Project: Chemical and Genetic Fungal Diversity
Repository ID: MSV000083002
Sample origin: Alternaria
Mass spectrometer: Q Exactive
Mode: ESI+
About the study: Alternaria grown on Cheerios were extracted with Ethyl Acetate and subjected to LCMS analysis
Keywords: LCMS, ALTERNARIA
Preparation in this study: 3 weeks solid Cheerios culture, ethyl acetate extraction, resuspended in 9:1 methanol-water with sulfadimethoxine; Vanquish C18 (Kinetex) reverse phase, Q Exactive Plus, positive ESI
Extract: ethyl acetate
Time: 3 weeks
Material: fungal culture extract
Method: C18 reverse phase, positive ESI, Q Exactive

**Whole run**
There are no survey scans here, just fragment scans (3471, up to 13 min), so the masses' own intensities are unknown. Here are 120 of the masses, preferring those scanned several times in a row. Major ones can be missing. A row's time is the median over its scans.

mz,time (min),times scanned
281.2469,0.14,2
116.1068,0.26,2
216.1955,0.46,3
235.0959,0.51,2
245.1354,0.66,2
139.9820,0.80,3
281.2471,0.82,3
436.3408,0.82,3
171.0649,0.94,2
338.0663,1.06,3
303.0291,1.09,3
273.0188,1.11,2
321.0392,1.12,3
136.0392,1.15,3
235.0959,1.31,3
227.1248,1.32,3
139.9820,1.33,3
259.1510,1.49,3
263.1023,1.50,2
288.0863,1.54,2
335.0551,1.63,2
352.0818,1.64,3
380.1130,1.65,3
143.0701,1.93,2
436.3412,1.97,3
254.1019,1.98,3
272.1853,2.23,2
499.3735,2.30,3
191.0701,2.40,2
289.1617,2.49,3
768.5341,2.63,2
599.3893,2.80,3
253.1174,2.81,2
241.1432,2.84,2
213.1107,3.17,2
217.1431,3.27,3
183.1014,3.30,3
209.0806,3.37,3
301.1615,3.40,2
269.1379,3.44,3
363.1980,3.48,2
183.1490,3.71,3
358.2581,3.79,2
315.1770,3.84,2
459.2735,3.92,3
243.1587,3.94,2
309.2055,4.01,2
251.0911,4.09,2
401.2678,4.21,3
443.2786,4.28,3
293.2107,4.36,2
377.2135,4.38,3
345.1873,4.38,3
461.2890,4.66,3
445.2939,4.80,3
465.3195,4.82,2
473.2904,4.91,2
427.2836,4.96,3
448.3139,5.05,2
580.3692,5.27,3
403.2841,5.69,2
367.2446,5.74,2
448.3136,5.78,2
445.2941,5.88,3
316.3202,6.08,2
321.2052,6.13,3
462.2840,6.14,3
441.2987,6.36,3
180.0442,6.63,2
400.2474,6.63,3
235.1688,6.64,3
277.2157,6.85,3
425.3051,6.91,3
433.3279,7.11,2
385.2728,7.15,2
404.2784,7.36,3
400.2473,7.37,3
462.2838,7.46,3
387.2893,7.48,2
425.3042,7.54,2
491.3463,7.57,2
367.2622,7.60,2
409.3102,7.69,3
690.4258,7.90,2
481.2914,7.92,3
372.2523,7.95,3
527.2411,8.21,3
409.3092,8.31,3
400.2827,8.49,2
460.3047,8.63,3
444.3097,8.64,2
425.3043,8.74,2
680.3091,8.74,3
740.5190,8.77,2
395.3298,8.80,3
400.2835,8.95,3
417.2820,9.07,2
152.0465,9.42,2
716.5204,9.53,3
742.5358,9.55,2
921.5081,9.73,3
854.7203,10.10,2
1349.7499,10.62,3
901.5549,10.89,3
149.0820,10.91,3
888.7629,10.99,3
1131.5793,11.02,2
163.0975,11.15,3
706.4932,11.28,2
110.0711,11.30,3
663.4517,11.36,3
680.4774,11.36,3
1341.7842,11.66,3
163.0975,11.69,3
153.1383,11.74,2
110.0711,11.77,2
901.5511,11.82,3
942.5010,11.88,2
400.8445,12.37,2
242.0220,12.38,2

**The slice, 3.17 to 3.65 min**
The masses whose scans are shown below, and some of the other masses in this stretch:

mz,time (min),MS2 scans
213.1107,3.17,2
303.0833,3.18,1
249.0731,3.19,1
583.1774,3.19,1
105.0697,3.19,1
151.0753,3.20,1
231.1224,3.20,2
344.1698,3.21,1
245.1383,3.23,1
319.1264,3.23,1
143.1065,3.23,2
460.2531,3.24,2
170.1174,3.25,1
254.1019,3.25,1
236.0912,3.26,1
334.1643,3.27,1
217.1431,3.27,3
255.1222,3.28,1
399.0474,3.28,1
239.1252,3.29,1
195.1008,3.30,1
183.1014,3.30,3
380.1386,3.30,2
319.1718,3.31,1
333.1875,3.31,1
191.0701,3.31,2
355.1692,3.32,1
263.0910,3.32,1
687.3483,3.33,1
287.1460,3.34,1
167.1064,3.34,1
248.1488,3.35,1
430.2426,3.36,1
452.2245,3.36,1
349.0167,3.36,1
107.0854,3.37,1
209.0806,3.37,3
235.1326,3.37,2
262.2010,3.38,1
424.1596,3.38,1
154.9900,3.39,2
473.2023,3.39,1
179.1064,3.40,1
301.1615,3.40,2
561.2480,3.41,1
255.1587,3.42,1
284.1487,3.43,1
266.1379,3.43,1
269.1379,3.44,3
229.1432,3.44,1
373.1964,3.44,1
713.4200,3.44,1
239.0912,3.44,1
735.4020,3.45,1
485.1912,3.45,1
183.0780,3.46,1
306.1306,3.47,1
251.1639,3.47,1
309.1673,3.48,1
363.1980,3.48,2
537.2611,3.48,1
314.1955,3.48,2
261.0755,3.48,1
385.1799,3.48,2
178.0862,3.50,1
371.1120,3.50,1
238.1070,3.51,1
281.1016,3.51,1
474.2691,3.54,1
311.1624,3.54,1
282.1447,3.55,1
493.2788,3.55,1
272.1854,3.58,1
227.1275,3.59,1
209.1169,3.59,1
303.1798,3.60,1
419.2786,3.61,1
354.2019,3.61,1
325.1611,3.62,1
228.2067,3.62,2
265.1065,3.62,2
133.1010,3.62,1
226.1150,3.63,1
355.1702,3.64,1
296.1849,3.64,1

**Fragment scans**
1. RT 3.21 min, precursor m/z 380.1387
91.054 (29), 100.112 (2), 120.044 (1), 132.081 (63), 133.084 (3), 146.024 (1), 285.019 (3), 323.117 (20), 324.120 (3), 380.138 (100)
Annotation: Peaks explained: 323.117 C22H15N2O+, 132.081 C9H10N+, 120.044 C7H6NO+, 91.054 C7H7+. Level 2: Benzomalvin B | C24H17N3O2 | [M+H]+ | c1ccc2c(=O)n3c(nc2c1)C(=Cc1ccccc1)N(C)C(=O)c1ccccc1-3. Class: Organoheterocyclic compounds / Pyrimidodiazepines.

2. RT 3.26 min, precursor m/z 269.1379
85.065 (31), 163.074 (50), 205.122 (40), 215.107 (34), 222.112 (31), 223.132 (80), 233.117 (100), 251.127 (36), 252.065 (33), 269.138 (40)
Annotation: Peaks explained: 233.117 C14H17O3+, 223.132 C13H19O3+, 163.074 C10H11O2+. Likely formula C14H20O5 ([M+H]+, ion C14H21O5+). Confidence 0.95.

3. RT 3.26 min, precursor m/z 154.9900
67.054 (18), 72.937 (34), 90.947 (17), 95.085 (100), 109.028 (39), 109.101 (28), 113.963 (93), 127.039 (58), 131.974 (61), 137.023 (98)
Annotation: Probably not a sample metabolite as such: iron adduct ion, FeC4H7N2O+. Confidence 0.93.

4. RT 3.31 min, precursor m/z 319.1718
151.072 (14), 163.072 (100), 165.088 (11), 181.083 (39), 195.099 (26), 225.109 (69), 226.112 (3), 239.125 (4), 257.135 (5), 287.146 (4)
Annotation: Assigned ions: 287.146 C10H19N6O4+, 257.135 C9H17N6O3+, 239.125 C9H15N6O2+, 225.109 C8H13N6O2+, 165.088 C6H9N6+, 163.072 C6H7N6+. [M+H]+ of C11H22N6O5; a weak lead is COCN(CO)c1nc(NCO)nc(N(COC)COC)n1 or something close to it. Confidence 0.52.
Possible structures for C11H22N6O5 [M+H]+ (probability):
  COCN(CO)c1nc(NCO)nc(N(COC)COC)n1: 30%
  COCNc1nc(N(CO)COC)nc(N(CO)COC)n1: 24%
  not listed: 46%

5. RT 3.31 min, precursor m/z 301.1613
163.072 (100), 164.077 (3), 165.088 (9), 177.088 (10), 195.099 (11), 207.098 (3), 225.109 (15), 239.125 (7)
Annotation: Likely formula C11H20N6O4 ([M+H]+, ion C11H21N6O4+). Confidence 0.94.
Possible structures (probability):
  COCNc1nc(N(CO)COC)nc(N(CO)COC)n1 as [M+H-H2O]+: 18%
  COCNc1nc(NC(C)=O)nc(N(COC)COC)n1 as [M+H]+: 7%
  COCN(CO)c1nc(NCO)nc(N(COC)COC)n1 as [M+H-H2O]+: 6%
  COCNc1nc(N(C)COC)nc(N(C=O)COC)n1 as [M+H]+: 4%
  not listed: 65%

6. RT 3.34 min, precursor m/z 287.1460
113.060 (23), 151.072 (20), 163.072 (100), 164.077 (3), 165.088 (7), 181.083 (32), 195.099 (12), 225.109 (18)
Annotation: Not annotated.

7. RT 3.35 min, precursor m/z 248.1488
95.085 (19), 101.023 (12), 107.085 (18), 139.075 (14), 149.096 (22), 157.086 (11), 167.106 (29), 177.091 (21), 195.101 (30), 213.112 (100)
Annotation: Likely formula C11H18O5 ([M+NH4]+, ion C11H22NO5+). Confidence 1.00.
Possible structures for C11H18O5 [M+NH4]+ (probability):
  4-oxoundecanedioic acid, O=C(O)CCCCCCC(=O)CCC(=O)O (in silico): 9%
  9-hydroxyhexylitaconic acid, C=C(C(=O)O)C(CCCCC(C)O)C(=O)O: 4%
  not listed: 87%

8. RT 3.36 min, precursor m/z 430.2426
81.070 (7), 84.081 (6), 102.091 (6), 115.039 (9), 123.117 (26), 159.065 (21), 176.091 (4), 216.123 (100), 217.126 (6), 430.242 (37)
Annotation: Assigned ions: 216.123 C10H18NO4+, 159.065 C7H11O4+, 123.117 C9H15+. [M+H]+ of C21H35NO8, probably COC(=O)CCC(=O)OCCN1C(C)(C)CC(OC(=O)CCC(=O)OC)CC1(C)C. Confidence 0.78. Likely class: Carboxylic acids and derivatives.
Possible structures for C21H35NO8 [M+H]+ (probability):
  COC(=O)CCC(=O)OCCN1C(C)(C)CC(OC(=O)CCC(=O)OC)CC1(C)C: 78%
  not listed: 22%

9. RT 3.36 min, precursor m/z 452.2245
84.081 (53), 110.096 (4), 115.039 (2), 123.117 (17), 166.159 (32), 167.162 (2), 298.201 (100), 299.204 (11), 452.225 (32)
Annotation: Appears at about the same time as scan 8, and the two masses fit one molecule, C21H35NO8, as [M+H]+ there and [M+Na]+ here. Assigned product ions: 298.201 C16H28NO4+, 84.081 C5H10N+. Tentatively COC(=O)CCC(=O)OCCN1C(C)(C)CC(OC(=O)CCC(=O)OC)CC1(C)C (C21H35NO8, [M+Na]+). Confidence 0.52.
Possible structures for C21H35NO8 [M+Na]+ (probability):
  COC(=O)CCC(=O)OCCN1C(C)(C)CC(OC(=O)CCC(=O)OC)CC1(C)C: 52%
  not listed: 48%

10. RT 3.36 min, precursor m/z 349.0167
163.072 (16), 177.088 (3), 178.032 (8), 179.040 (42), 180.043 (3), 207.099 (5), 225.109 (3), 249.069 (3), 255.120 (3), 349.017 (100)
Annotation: Best ion formula, uncertain: C17H11ClN2NaOS+. A better scan would help confirm this. Confidence 0.73.
Possible structures for C17H11ClN2OS [M+Na]+ (probability):
  N#CC(=C(O)C(Cl)c1ccccc1)c1nc2ccccc2s1: 24%
  N#CC(C(=O)C(Cl)c1ccccc1)c1nc2ccccc2s1: 5%
  not listed: 71%

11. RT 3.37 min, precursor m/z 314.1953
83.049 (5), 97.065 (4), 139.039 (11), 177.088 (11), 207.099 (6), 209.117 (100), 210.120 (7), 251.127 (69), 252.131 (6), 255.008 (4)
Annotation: Likely formula C16H24O5 ([M+NH4]+, ion C16H28NO5+). Confidence 0.83.

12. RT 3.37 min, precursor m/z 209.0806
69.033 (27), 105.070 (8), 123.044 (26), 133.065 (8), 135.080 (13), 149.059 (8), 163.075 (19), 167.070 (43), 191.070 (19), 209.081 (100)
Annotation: Assigned ions: 167.070 C9H11O3+, 123.044 C7H7O2+, 69.033 C4H5O+. Composition C11H13O4+; not identified further. Confidence 1.00.

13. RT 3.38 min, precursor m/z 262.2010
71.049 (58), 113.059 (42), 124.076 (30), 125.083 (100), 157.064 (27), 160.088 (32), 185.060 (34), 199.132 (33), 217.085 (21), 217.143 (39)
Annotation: Fragment formulas: 217.143 C11H21O4+, 199.132 C11H19O3+, 113.059 C6H9O2+, 71.049 C4H7O+. Best ion formula, uncertain: C13H28NO4+. Confidence 0.86.

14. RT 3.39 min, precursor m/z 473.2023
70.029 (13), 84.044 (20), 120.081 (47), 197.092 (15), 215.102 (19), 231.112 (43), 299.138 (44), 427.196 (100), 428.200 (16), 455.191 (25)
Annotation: Likely formula C23H28N4O7 ([M+H]+, ion C23H29N4O7+). Confidence 0.75.

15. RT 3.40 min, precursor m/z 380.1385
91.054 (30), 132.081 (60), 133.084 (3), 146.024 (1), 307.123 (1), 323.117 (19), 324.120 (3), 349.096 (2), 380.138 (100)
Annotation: The precursor loses CH5N (methylamine) to 349.096. Marker ions: 91.054 benzyl/tropylium. C24H17N3O2, seen as [M+H]+. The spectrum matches Benzomalvin B, CN1C(=O)c2ccccc2-n2c(nc3ccccc3c2=O)C1=Cc1ccccc1 (MSI level 2). Class: Pyrimidodiazepines.

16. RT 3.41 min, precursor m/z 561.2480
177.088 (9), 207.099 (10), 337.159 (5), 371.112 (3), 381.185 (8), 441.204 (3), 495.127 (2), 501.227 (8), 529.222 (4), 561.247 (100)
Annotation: Best ion formula, uncertain: C20H38N6NaO11+. This ion alone may not settle the call. Confidence 0.85.

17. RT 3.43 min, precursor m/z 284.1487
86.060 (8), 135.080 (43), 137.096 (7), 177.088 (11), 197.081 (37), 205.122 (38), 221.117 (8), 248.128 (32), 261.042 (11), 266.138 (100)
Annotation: Composition C14H22NO5+; not identified further. Confidence 0.99.

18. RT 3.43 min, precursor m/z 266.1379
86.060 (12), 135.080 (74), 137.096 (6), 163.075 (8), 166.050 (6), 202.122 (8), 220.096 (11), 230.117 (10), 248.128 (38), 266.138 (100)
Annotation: Composition C14H20NO4+; not identified further. Confidence 1.00.

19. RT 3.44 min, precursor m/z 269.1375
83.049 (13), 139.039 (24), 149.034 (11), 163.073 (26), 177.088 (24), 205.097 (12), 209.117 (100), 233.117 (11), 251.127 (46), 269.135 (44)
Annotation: Likely formula C14H20O5 ([M+H]+, ion C14H21O5+). A better scan would help confirm this. Confidence 0.92.
Possible structures for C14H20O5 [M+H]+ (probability):
  COc1cc(C(C)=CC(C)(O)C(C)O)oc(=O)c1C: 18%
  COc1cc(C(C)(O)C=C(C)C(C)O)oc(=O)c1C: 4%
  not listed: 78%

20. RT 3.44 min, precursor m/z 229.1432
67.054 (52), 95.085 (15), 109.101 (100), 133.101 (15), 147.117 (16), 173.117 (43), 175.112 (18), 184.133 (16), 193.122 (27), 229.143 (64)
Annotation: Peaks explained: 193.122 C12H17O2+, 175.112 C12H15O+, 173.117 C9H17O3+, 147.117 C11H15+, 109.101 C8H13+, 67.054 C5H7+. Likely formula C12H20O4 ([M+H]+, ion C12H21O4+). Confidence 0.86.

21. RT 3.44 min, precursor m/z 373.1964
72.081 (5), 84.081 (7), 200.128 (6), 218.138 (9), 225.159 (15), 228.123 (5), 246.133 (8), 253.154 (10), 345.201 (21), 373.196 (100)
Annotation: Likely formula C17H28N2O7 ([M+H]+, ion C17H29N2O7+). Confidence 0.83.

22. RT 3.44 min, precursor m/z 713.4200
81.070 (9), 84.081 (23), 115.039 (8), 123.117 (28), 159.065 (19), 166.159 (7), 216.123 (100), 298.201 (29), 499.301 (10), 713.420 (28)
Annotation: Best ion formula, uncertain: C36H61N2O12+. Confidence 0.67.

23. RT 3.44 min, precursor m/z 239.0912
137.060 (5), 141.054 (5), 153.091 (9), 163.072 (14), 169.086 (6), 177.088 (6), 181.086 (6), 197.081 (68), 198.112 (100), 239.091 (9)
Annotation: Likely formula C12H14O5 ([M+H]+, ion C12H15O5+). Some main peaks are unassigned, so the spectrum may be mixed.

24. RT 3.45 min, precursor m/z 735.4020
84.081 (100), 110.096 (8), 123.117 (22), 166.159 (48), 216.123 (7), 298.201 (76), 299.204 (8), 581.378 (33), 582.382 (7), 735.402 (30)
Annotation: Fragments with one fitting formula: 166.159 C11H20N+, 123.117 C9H15+, 110.096 C7H12N+, 84.081 C5H10N+.

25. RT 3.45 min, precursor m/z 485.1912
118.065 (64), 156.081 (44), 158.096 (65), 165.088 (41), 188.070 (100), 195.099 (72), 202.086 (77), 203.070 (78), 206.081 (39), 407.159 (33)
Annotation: Best ion formula, uncertain: C25H29N2O8+. Confidence 0.51.
Possible structures for C25H28N2O8 [M+H]+ (probability):
  CC(=O)OC(c1ccccc1)C(NC(=O)C1(N)CCC(O)(c2ccccc2)C1OC(C)=O)C(=O)O: 17%
  not listed: 83%

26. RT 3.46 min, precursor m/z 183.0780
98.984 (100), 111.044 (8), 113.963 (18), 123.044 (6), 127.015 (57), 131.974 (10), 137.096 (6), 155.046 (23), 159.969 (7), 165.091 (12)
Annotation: Assigned ions: 127.015 C2H8O4P+, 98.984 H4O4P+. Tentatively Triethyl phosphate, CCOP(=O)(OCC)OCC (C6H15O4P, [M+H]+). Confidence 0.65. Likely class: Organic phosphoric acids and derivatives.
Possible structures for C6H15O4P [M+H]+ (probability):
  Triethyl phosphate, CCOP(=O)(OCC)OCC: 65%
  not listed: 35%

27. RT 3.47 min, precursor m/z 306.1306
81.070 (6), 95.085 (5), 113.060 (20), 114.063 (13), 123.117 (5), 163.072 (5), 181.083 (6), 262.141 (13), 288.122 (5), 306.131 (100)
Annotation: Likely formula C14H21NO5 ([M+Na]+, ion C14H21NNaO5+). Confidence 0.91.

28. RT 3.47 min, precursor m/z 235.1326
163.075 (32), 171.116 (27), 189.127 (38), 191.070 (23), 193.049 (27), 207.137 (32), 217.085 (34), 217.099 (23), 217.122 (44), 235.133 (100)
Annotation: Fragments: 217.122 C14H17O2+, 189.127 C13H17O+. Composition C14H19O3+; not identified further. Confidence 1.00.

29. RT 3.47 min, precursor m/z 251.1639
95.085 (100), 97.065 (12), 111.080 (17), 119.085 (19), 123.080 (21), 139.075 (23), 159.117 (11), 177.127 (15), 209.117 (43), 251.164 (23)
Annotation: Fragment formulas: 209.117 C12H17O3+, 139.075 C8H11O2+, 123.080 C8H11O+, 119.085 C9H11+, 111.080 C7H11O+, 95.085 C7H11+. Composition C15H23O3+; not identified further. Confidence 1.00.

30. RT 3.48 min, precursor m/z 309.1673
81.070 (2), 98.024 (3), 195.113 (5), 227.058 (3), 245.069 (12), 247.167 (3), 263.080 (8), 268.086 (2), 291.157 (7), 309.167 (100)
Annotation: Best ion formula, uncertain: C15H26NaO5+. Possibly formed in the source.

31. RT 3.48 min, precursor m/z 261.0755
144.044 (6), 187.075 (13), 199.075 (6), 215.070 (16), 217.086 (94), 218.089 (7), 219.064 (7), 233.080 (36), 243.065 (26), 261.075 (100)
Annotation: Likely formula C14H12O5 ([M+H]+, ion C14H13O5+). Confidence 0.90.
Possible structures (probability):
  1-deoxyrubralactone, COc1cc(O)c2c(=O)oc3c(c2c1)C(C)CC3=O as [M+H]+: 19%
  Alternarienonic acid, COc1cc(O)c(C(=O)O)c(C2=C(C)CC(O)C2=O)c1 as [M+H-H2O]+: 7%
  not listed: 74%

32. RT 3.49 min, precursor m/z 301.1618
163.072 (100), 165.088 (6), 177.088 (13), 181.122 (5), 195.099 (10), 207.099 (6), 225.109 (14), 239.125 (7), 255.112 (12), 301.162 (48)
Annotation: Likely formula C11H20N6O4 ([M+H]+, ion C11H21N6O4+). Confidence 0.92.
Possible structures (probability):
  COCNc1nc(N(CO)COC)nc(N(CO)COC)n1 as [M+H-H2O]+: 18%
  COCNc1nc(NC(C)=O)nc(N(COC)COC)n1 as [M+H]+: 7%
  COCN(CO)c1nc(NCO)nc(N(COC)COC)n1 as [M+H-H2O]+: 6%
  COCNc1nc(N(C)COC)nc(N(C=O)COC)n1 as [M+H]+: 4%
  not listed: 65%

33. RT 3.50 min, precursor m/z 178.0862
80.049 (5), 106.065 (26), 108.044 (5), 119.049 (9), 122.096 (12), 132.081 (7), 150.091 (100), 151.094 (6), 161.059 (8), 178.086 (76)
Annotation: Assigned ions: 150.091 C9H12NO+, 106.065 C7H8N+. Composition C10H12NO2+; not identified further. Confidence 1.00.

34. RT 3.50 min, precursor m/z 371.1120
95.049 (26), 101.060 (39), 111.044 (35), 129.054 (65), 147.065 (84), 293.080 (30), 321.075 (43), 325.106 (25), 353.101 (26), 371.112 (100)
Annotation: The ion is best explained as C20H19O7+.

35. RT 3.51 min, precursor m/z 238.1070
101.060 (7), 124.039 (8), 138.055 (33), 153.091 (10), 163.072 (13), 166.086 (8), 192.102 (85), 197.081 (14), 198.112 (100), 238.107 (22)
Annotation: Peaks explained: 197.081 C10H13O4+, 192.102 C11H14NO2+, 166.086 C9H12NO2+, 153.091 C9H13O2+, 138.055 C7H8NO2+, 124.039 C6H6NO2+. Likely formula C12H15NO4 ([M+H]+, ion C12H16NO4+). Confidence 0.78.

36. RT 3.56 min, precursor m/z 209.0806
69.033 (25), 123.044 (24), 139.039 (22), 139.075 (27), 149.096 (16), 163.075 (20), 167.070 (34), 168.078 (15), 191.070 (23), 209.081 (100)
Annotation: Assigned product ions: 167.070 C9H11O3+, 139.075 C8H11O2+, 69.033 C4H5O+. Composition C11H13O4+; not identified further. Confidence 0.98.

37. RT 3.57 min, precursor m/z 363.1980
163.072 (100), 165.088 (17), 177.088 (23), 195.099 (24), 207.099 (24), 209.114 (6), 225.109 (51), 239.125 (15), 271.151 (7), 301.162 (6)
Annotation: Assigned ions: 195.099 C7H11N6O+, 177.088 C7H9N6+, 165.088 C6H9N6+, 163.072 C6H7N6+. Likely formula C13H26N6O6 ([M+H]+, ion C13H27N6O6+). Confidence 0.93. Likely class: Organonitrogen compounds.
Possible structures for C13H26N6O6 [M+H]+ (probability):
  COCN(CO)c1nc(N(CO)COC)nc(N(COC)COC)n1: 47%
  COCN(COC)c1nc(N(CO)CO)nc(N(COC)COC)n1: 21%
  COCN(CO)c1nc(N(COC)COC)nc(N(CO)C(C)O)n1: 3%
  not listed: 29%

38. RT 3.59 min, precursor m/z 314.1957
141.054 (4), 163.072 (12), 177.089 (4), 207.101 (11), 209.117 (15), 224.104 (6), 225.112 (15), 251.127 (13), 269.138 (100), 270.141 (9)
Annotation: Peaks explained: 269.138 C14H21O5+, 251.127 C14H19O4+, 225.112 C12H17O4+, 209.117 C12H17O3+, 141.054 C7H9O3+. Composition C16H28NO5+; not identified further. Confidence 0.96.

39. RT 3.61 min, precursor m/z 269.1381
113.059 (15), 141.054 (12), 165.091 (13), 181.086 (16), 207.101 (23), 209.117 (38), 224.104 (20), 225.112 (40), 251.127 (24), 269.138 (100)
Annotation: Composition C14H21O5+; not identified further. Confidence 1.00.

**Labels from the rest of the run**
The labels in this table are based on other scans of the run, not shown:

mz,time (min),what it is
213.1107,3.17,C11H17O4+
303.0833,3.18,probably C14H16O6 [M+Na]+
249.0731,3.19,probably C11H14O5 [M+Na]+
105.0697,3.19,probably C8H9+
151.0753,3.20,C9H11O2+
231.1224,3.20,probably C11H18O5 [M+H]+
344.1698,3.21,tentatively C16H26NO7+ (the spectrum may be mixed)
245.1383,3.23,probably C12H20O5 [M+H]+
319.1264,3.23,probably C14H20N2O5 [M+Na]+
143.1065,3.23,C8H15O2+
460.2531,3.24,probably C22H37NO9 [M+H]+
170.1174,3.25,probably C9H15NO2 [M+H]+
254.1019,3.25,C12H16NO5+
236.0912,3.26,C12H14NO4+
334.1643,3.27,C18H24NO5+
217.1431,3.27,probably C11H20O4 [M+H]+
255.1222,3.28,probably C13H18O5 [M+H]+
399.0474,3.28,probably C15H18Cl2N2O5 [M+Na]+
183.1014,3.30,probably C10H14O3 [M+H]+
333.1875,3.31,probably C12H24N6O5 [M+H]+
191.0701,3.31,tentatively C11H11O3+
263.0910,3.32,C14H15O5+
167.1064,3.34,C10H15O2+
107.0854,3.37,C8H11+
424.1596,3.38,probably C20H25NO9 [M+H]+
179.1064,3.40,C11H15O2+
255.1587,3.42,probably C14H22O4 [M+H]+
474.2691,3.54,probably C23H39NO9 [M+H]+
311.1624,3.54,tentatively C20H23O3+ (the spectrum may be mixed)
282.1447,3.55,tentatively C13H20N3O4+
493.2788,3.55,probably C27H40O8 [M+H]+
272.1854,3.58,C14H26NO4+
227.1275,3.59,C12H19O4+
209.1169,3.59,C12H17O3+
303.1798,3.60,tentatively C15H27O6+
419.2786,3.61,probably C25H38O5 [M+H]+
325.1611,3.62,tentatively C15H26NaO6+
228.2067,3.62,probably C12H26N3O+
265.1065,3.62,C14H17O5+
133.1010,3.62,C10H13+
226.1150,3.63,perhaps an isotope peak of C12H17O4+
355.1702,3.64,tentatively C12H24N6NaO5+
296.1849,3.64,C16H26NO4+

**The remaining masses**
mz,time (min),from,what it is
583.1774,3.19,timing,probably [2M+Na]+ of the molecule that gives 303.0833 (C14H16O6)
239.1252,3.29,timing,probably [M+Na]+ of the molecule that gives 217.1431 (C11H20O4)
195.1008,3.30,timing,probably [M+H-2H2O]+ of the molecule that gives 248.1488 (C11H18O5)
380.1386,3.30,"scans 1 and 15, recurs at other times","putatively Benzomalvin B, C24H17N3O2 [M+H]+ (perhaps background, or a peak's tail)"
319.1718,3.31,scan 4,"tentatively COCN(CO)c1nc(NCO)nc(N(COC)COC)n1 or an isomer, C11H22N6O5 [M+H]+, usually a lab contaminant"
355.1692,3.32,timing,probably [M+Na]+ of the molecule that gives 333.1875 (C12H24N6O5)
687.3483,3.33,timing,probably [2M+Na]+ of the molecule that gives 333.1875 (C12H24N6O5)
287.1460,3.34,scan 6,unknown
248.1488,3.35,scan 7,probably C11H18O5 [M+NH4]+
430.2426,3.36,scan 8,"likely COC(=O)CCC(=O)OCCN1C(C)(C)CC(OC(=O)CCC(=O)OC)CC1(C)C, C21H35NO8 [M+H]+, usually a lab contaminant"
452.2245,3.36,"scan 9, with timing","probably [M+Na]+ of the molecule that gives 430.2426 (C21H35NO8), usually a lab contaminant"
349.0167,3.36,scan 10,tentatively C17H11ClN2NaOS+
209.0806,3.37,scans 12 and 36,C11H13O4+
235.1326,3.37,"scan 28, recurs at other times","C14H19O3+ (perhaps background, or a peak's tail)"
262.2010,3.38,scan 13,tentatively C13H28NO4+
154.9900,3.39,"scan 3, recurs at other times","probably an iron adduct ion (perhaps background, or a peak's tail)"
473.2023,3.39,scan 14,probably C23H28N4O7 [M+H]+
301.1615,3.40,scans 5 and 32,probably C11H20N6O4 [M+H]+
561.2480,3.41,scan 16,tentatively C20H38N6NaO11+
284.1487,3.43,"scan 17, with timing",probably [M+H]+ of the molecule that gives 306.1306 (C14H21NO5)
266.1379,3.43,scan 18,C14H20NO4+
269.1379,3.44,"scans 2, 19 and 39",probably C14H20O5 [M+H]+
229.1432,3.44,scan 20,probably C12H20O4 [M+H]+
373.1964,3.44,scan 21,probably C17H28N2O7 [M+H]+
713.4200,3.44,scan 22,tentatively C36H61N2O12+
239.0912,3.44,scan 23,probably C12H14O5 [M+H]+ (the spectrum may be mixed)
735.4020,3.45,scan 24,unknown
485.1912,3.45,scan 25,tentatively C25H29N2O8+
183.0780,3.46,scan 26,"tentatively Triethyl phosphate, C6H15O4P [M+H]+, usually a lab contaminant"
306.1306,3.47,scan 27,probably C14H21NO5 [M+Na]+
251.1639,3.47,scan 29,C15H23O3+
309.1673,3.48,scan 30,tentatively C15H26NaO5+
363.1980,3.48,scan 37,probably C13H26N6O6 [M+H]+
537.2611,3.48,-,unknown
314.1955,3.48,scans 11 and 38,probably C16H24O5 [M+NH4]+
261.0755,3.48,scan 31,probably C14H12O5 [M+H]+
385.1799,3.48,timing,probably [M+Na]+ of the molecule that gives 363.1980 (C13H26N6O6)
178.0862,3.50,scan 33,C10H12NO2+
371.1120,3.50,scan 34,C20H19O7+
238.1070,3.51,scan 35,probably C12H15NO4 [M+H]+
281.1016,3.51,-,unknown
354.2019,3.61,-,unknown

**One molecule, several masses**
- At 3.18 min, 2 masses probably come from one molecule, C14H16O6: 303.0833 [M+Na]+ and 583.1774 [2M+Na]+.
- At 3.27 min, 2 masses probably come from one molecule, C11H20O4: 217.1431 [M+H]+ and 239.1252 [M+Na]+.
- At 3.31 min, 3 masses probably come from one molecule, C12H24N6O5: 333.1875 [M+H]+, 355.1692 [M+Na]+ and 687.3483 [2M+Na]+.
- At 3.35 min, 2 masses probably come from one molecule, C11H18O5: 248.1488 [M+NH4]+ and 195.1008 [M+H-2H2O]+.
- At 3.36 min, 2 masses probably come from one molecule, likely COC(=O)CCC(=O)OCCN1C(C)(C)CC(OC(=O)CCC(=O)OC)CC1(C)C (C21H35NO8), usually a lab contaminant: 430.2426 [M+H]+ and 452.2245 [M+Na]+.
- At 3.47 min, 2 masses probably come from one molecule, C14H21NO5: 306.1306 [M+Na]+ and 284.1487 [M+H]+.
- At 3.48 min, 2 masses probably come from one molecule, C13H26N6O6: 363.1980 [M+H]+ and 385.1799 [M+Na]+.